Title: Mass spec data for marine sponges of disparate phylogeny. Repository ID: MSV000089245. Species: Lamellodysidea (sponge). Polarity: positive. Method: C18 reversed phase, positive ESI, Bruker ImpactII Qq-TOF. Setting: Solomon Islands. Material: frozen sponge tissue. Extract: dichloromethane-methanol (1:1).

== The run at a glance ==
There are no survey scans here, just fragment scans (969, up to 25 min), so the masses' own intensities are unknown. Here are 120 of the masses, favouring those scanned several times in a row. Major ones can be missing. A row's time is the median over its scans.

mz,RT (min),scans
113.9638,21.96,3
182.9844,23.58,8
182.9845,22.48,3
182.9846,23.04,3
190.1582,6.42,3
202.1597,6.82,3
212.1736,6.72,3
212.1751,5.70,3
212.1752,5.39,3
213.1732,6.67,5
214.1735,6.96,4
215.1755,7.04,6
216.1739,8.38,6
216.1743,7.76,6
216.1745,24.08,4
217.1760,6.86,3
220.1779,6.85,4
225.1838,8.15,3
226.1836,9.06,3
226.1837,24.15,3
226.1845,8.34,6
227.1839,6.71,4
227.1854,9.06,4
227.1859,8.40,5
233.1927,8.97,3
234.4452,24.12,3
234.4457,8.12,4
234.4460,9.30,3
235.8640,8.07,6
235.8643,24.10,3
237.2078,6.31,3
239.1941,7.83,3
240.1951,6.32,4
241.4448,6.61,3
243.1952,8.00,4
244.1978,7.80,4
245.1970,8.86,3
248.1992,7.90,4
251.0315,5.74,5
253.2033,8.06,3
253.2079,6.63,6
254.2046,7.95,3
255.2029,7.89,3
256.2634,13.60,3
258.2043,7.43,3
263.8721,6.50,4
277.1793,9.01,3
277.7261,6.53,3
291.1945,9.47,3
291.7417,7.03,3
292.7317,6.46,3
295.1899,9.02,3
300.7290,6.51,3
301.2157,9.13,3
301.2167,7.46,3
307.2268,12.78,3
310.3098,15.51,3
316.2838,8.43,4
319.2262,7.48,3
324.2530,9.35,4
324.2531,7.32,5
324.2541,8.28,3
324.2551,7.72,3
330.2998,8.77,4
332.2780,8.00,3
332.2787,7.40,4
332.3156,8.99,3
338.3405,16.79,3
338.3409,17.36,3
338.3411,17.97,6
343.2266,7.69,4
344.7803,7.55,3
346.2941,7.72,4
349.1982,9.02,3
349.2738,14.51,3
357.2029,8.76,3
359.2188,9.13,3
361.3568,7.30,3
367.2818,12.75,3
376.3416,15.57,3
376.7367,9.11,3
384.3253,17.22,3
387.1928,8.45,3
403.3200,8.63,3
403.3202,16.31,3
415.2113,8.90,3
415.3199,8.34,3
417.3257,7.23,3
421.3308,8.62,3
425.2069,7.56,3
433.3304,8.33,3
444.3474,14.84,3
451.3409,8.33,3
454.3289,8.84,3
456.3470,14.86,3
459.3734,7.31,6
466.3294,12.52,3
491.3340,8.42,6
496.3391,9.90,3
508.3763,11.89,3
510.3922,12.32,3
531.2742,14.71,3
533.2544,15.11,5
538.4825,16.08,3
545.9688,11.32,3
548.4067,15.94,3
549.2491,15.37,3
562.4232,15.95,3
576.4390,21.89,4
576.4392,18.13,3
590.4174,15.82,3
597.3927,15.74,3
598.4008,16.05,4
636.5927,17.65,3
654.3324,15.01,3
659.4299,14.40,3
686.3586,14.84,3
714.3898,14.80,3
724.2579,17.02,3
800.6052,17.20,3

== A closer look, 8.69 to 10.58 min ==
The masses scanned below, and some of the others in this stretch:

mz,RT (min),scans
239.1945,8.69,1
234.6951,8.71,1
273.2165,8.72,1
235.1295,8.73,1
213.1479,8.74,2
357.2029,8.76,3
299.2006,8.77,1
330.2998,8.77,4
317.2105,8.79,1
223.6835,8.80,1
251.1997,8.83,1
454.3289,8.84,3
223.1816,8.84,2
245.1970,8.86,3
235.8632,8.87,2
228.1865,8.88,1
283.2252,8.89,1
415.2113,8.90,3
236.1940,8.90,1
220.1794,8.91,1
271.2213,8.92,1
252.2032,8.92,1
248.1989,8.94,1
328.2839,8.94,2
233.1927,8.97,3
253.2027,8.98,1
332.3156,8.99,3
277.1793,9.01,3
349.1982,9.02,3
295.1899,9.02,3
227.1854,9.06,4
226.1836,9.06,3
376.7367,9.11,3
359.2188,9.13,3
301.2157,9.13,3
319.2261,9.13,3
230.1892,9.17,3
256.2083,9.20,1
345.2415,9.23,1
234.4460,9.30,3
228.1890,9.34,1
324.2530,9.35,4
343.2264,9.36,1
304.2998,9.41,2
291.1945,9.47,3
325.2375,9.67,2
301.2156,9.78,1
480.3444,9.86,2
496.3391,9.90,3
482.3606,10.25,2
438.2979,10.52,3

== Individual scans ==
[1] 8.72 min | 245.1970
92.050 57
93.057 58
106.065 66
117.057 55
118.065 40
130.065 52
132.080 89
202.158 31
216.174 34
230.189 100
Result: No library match. Formula: undetermined.

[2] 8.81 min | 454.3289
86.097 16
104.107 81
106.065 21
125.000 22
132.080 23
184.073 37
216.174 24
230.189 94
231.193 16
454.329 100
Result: Tentatively the lipid LPC O-14:0 (C22H48NO6P, [M+H]+). This scan alone may not settle the call.
Fragment ions: 454.329: C22H49NO6P+ (precursor); 184.073: C5H15NO4P+; 125.000: C2H6O4P+; 106.065: C7H8N+; 104.107: C5H14NO+; 86.097: C5H12N+

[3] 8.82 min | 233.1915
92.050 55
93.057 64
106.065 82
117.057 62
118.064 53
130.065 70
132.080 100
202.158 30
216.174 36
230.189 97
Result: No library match. Formula: undetermined.

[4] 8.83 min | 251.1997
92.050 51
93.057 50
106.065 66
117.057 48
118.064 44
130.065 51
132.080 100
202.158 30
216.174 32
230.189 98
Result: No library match. Formula: undetermined.

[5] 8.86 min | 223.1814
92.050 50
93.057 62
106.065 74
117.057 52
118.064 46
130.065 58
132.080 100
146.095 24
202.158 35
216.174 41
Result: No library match. Ranked ion formulas (unconfirmed): C13H23N2O+ 0.13. Small ions: 106.065 C7H8N+, 92.050 C6H6N+.

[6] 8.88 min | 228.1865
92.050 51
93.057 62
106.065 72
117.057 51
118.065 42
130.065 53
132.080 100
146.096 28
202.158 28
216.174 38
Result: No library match. Formula: undetermined.

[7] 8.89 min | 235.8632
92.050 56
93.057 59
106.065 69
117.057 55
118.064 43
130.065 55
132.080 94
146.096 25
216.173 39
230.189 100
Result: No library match. Formula: undetermined.

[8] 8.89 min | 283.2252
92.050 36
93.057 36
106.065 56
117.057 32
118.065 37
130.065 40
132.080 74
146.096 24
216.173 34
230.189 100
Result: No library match. Formula: undetermined.

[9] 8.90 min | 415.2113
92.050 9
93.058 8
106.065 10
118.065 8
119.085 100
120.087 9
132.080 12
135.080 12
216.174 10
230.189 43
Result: Likely formula C24H30O6 ([M+H]+, ion C24H31O6+).
Fragment ions: 135.080: C9H11O+; 119.085: C9H11+

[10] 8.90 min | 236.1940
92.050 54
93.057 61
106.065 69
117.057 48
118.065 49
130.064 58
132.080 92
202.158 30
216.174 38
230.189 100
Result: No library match. Formula: undetermined.

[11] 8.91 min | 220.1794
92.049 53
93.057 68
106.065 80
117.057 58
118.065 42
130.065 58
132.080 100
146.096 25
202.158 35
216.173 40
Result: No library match. Ranked ion formulas (unconfirmed): C13H22N3+ 0.09. Small ions: 118.065 C8H8N+, 106.065 C7H8N+, 92.049 C6H6N+.

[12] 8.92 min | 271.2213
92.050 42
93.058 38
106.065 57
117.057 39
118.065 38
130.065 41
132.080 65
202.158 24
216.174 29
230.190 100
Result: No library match. Formula: undetermined.

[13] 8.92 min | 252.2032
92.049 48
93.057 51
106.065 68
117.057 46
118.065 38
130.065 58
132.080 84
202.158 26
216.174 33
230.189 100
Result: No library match. Formula: undetermined.

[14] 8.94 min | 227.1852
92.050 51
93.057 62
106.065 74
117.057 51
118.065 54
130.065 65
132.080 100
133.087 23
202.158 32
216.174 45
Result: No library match. Formula: undetermined.

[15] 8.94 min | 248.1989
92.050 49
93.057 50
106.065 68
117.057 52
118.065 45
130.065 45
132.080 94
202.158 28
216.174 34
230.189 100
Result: Likely formula C16H25NO ([M+H]+, ion C16H26NO+).
Fragment ions: 118.065: C8H8N+; 117.057: C8H7N+•; 106.065: C7H8N+; 93.057: C6H7N+•; 92.050: C6H6N+

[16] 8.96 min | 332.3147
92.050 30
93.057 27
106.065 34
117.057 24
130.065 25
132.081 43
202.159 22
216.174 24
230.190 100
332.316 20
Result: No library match. Formula: undetermined. Small ions: 106.065 C7H8N+, 92.050 C6H6N+.

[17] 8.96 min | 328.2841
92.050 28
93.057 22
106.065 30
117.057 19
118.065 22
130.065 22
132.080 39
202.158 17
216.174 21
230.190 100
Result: Ion formula probably C19H38NO3+.
Fragment ions: 118.065: C8H8N+; 106.065: C7H8N+; 93.057: C6H7N+•; 92.050: C6H6N+

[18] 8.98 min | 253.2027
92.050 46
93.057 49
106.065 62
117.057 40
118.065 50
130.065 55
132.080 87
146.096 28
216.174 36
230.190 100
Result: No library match. Formula: undetermined. Small ions: 106.065 C7H8N+, 92.050 C6H6N+.

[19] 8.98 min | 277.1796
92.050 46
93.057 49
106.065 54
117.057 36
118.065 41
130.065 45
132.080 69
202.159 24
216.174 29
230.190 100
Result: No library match. Formula: undetermined.

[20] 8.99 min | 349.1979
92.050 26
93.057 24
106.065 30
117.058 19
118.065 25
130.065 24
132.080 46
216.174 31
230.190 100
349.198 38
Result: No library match. Formula: undetermined. Small ions: 118.065 C8H8N+, 106.065 C7H8N+, 92.050 C6H6N+.

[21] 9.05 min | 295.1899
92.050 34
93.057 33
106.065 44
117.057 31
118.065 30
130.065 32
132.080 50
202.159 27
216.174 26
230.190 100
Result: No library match. Formula: undetermined. Small ions: 118.065 C8H8N+, 106.065 C7H8N+, 92.050 C6H6N+.

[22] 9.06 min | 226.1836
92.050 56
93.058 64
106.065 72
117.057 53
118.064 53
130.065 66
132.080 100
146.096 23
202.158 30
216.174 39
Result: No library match. Formula: undetermined.

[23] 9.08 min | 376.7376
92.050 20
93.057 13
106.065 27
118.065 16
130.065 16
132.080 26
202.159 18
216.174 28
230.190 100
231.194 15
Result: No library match. Formula: undetermined. Small ions: 118.065 C8H8N+, 106.065 C7H8N+, 92.050 C6H6N+.

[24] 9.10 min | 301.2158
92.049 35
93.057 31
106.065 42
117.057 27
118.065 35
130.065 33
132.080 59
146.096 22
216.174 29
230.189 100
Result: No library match. Formula: undetermined. Small ions: 92.049 C6H6N+.

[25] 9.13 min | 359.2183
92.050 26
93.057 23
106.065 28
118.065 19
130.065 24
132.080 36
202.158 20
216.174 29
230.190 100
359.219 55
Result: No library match. Ranked ion formulas (unconfirmed): C17H31N2O6+ 0.15. Small ions: 118.065 C8H8N+, 106.065 C7H8N+, 92.050 C6H6N+.

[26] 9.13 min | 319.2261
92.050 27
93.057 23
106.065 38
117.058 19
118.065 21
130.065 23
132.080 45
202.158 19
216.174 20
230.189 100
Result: Ion formula C20H31O3+; adduct and structure open. This scan alone may not settle the call. Some main peaks are unassigned, so the spectrum may be mixed.

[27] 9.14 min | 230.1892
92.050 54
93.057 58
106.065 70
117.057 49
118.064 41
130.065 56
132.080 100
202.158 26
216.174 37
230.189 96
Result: Likely formula C16H23N ([M+H]+, ion C16H24N+).
Fragment ions: 118.064: C8H8N+; 117.057: C8H7N+•; 106.065: C7H8N+; 93.057: C6H7N+•; 92.050: C6H6N+

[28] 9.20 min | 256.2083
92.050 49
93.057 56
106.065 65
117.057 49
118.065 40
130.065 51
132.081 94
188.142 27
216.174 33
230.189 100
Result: Likely formula C18H25N ([M+H]+, ion C18H26N+).
Fragment ions: 118.065: C8H8N+; 117.057: C8H7N+•; 106.065: C7H8N+; 93.057: C6H7N+•; 92.050: C6H6N+

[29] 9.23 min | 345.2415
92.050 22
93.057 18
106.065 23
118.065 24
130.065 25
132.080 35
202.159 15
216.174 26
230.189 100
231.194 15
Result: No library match. Formula: undetermined. Small ions: 118.065 C8H8N+, 106.065 C7H8N+, 92.050 C6H6N+.

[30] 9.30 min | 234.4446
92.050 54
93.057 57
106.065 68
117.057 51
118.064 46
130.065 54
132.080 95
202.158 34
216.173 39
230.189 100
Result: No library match. Formula: undetermined.

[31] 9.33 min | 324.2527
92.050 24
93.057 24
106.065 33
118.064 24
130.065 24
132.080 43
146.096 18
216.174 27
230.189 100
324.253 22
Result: Likely formula C19H33NO3 ([M+H]+, ion C19H34NO3+).
Fragment ions: 324.253: C19H34NO3+ (precursor); 118.064: C8H8N+; 106.065: C7H8N+; 93.057: C6H7N+•; 92.050: C6H6N+

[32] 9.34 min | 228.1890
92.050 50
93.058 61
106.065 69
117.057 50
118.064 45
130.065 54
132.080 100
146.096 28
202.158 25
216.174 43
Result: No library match. Formula: undetermined.

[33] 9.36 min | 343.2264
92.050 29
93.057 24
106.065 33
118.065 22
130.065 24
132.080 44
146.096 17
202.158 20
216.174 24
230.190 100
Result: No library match. Formula: undetermined. Small ions: 118.065 C8H8N+, 106.065 C7H8N+, 92.050 C6H6N+.

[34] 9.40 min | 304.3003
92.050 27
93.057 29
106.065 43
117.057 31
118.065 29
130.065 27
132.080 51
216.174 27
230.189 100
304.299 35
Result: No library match. Formula: undetermined. Small ions: 106.065 C7H8N+, 92.050 C6H6N+.

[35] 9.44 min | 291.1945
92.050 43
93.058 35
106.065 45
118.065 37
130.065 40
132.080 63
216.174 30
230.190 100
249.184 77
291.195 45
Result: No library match. Formula: undetermined. Mass differences fit C2H2O to 249.184.

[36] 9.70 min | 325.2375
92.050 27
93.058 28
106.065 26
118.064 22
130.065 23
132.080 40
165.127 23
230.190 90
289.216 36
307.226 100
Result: Ion formula C19H33O4+; adduct and structure open. This scan alone may not settle the call.

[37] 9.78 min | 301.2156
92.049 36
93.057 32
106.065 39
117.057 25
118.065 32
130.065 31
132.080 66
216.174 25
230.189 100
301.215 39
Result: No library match. Formula: undetermined. Small ions: 92.049 C6H6N+.

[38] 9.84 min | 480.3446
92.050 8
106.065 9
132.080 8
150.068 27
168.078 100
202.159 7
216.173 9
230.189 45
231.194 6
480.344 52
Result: Ion formula C24H51NO6P+; adduct and structure open. This scan alone may not settle the call.
Possible structures for C24H50NO6P [M+H]+ (probability): CCCCCCCCCCCCCCCC(=O)OCC(O)COP(=O)([O-])CC[N+](C)(C)C, p=10%; CCCCCCCCCCCCCCCC(=O)OCC(O)COP([O-])OCC[N+](C)(C)C, p=5%; not listed, p=85%
Fragment ions: 480.344: C24H51NO6P+ (precursor); 168.078: C5H15NO3P+; 106.065: C7H8N+; 92.050: C6H6N+

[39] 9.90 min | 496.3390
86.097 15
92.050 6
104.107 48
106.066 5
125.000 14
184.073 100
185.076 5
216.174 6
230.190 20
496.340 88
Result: Fragments are those of a lysophosphatidylcholine. Mass fits LPC 16:0, C24H50NO7P, as [M+H]+.
Fragment ions: 496.340: C24H51NO7P+ (precursor); 184.073: C5H15NO4P+; 125.000: C2H6O4P+; 106.066: C7H8N+; 104.107: C5H14NO+; 92.050: C6H6N+; 86.097: C5H12N+

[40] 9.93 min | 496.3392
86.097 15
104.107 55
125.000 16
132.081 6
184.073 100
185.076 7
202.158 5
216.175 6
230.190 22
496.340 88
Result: Fragments are those of a lysophosphatidylcholine. Mass fits LPC 16:0, C24H50NO7P, as [M+H]+.
Fragment ions: 496.340: C24H51NO7P+ (precursor); 184.073: C5H15NO4P+; 125.000: C2H6O4P+; 104.107: C5H14NO+; 86.097: C5H12N+

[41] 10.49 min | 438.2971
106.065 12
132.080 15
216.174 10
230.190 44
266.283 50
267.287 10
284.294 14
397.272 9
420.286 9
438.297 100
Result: Ion formula probably C21H45NO6P+.
Fragment ions: 438.297: C21H45NO6P+ (precursor); 420.286: C21H43NO5P+; 397.272: C19H42O6P+; 284.294: C18H38NO+; 266.283: C18H36N+; 106.065: C7H8N+

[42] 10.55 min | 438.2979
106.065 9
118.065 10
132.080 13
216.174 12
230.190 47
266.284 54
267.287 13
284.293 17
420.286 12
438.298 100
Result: Likely formula C21H44NO6P ([M+H]+, ion C21H45NO6P+).
Fragment ions: 438.298: C21H45NO6P+ (precursor); 420.286: C21H43NO5P+; 284.293: C18H38NO+; 266.284: C18H36N+; 118.065: C8H8N+; 106.065: C7H8N+

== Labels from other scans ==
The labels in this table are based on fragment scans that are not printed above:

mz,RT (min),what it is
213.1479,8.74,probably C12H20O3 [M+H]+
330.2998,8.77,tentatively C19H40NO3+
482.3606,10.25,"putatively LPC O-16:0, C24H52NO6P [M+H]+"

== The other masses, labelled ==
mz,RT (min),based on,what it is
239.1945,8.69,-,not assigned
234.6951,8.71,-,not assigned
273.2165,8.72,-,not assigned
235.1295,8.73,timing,probably [M+Na]+ of the molecule that gives 213.1479 (C12H20O3)
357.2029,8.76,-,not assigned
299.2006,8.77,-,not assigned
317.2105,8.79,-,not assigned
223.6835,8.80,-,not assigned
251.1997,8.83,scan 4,not assigned
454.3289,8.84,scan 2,"tentatively LPC O-14:0, C22H48NO6P [M+H]+"
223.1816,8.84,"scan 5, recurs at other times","not assigned (perhaps background, or a peak's tail)"
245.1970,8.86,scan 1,not assigned
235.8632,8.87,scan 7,not assigned
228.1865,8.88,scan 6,not assigned
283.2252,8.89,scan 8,not assigned
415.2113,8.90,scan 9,probably C24H30O6 [M+H]+
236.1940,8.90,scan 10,not assigned
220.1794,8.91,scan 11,not assigned
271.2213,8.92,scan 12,not assigned
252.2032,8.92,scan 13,not assigned
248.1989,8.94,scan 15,probably C16H25NO [M+H]+
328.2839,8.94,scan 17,tentatively C19H38NO3+
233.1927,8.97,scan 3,not assigned
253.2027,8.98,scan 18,not assigned
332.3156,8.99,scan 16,not assigned
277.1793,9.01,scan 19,not assigned
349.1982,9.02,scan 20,not assigned
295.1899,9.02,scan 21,not assigned
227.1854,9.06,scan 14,not assigned
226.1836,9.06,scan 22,not assigned
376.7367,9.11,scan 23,not assigned
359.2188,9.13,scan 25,not assigned
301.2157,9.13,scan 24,not assigned
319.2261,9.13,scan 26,probably C20H31O3+ (the spectrum may be mixed)
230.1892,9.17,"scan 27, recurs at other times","probably C16H23N [M+H]+ (perhaps background, or a peak's tail)"
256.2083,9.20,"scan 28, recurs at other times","probably C18H25N [M+H]+ (perhaps background, or a peak's tail)"
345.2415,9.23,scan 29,not assigned
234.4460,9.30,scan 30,not assigned
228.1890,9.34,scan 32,not assigned
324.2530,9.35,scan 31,probably C19H33NO3 [M+H]+
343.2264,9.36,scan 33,not assigned
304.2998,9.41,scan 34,not assigned
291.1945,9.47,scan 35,not assigned
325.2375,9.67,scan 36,probably C19H33O4+
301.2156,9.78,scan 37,not assigned
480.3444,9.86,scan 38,probably C24H51NO6P+
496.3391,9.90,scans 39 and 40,"LPC 16:0, C24H50NO7P [M+H]+"
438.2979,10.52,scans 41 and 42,probably C21H44NO6P [M+H]+

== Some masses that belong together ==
- At 8.74 min, 2 masses probably come from one molecule, C12H20O3: 213.1479 [M+H]+ and 235.1295 [M+Na]+.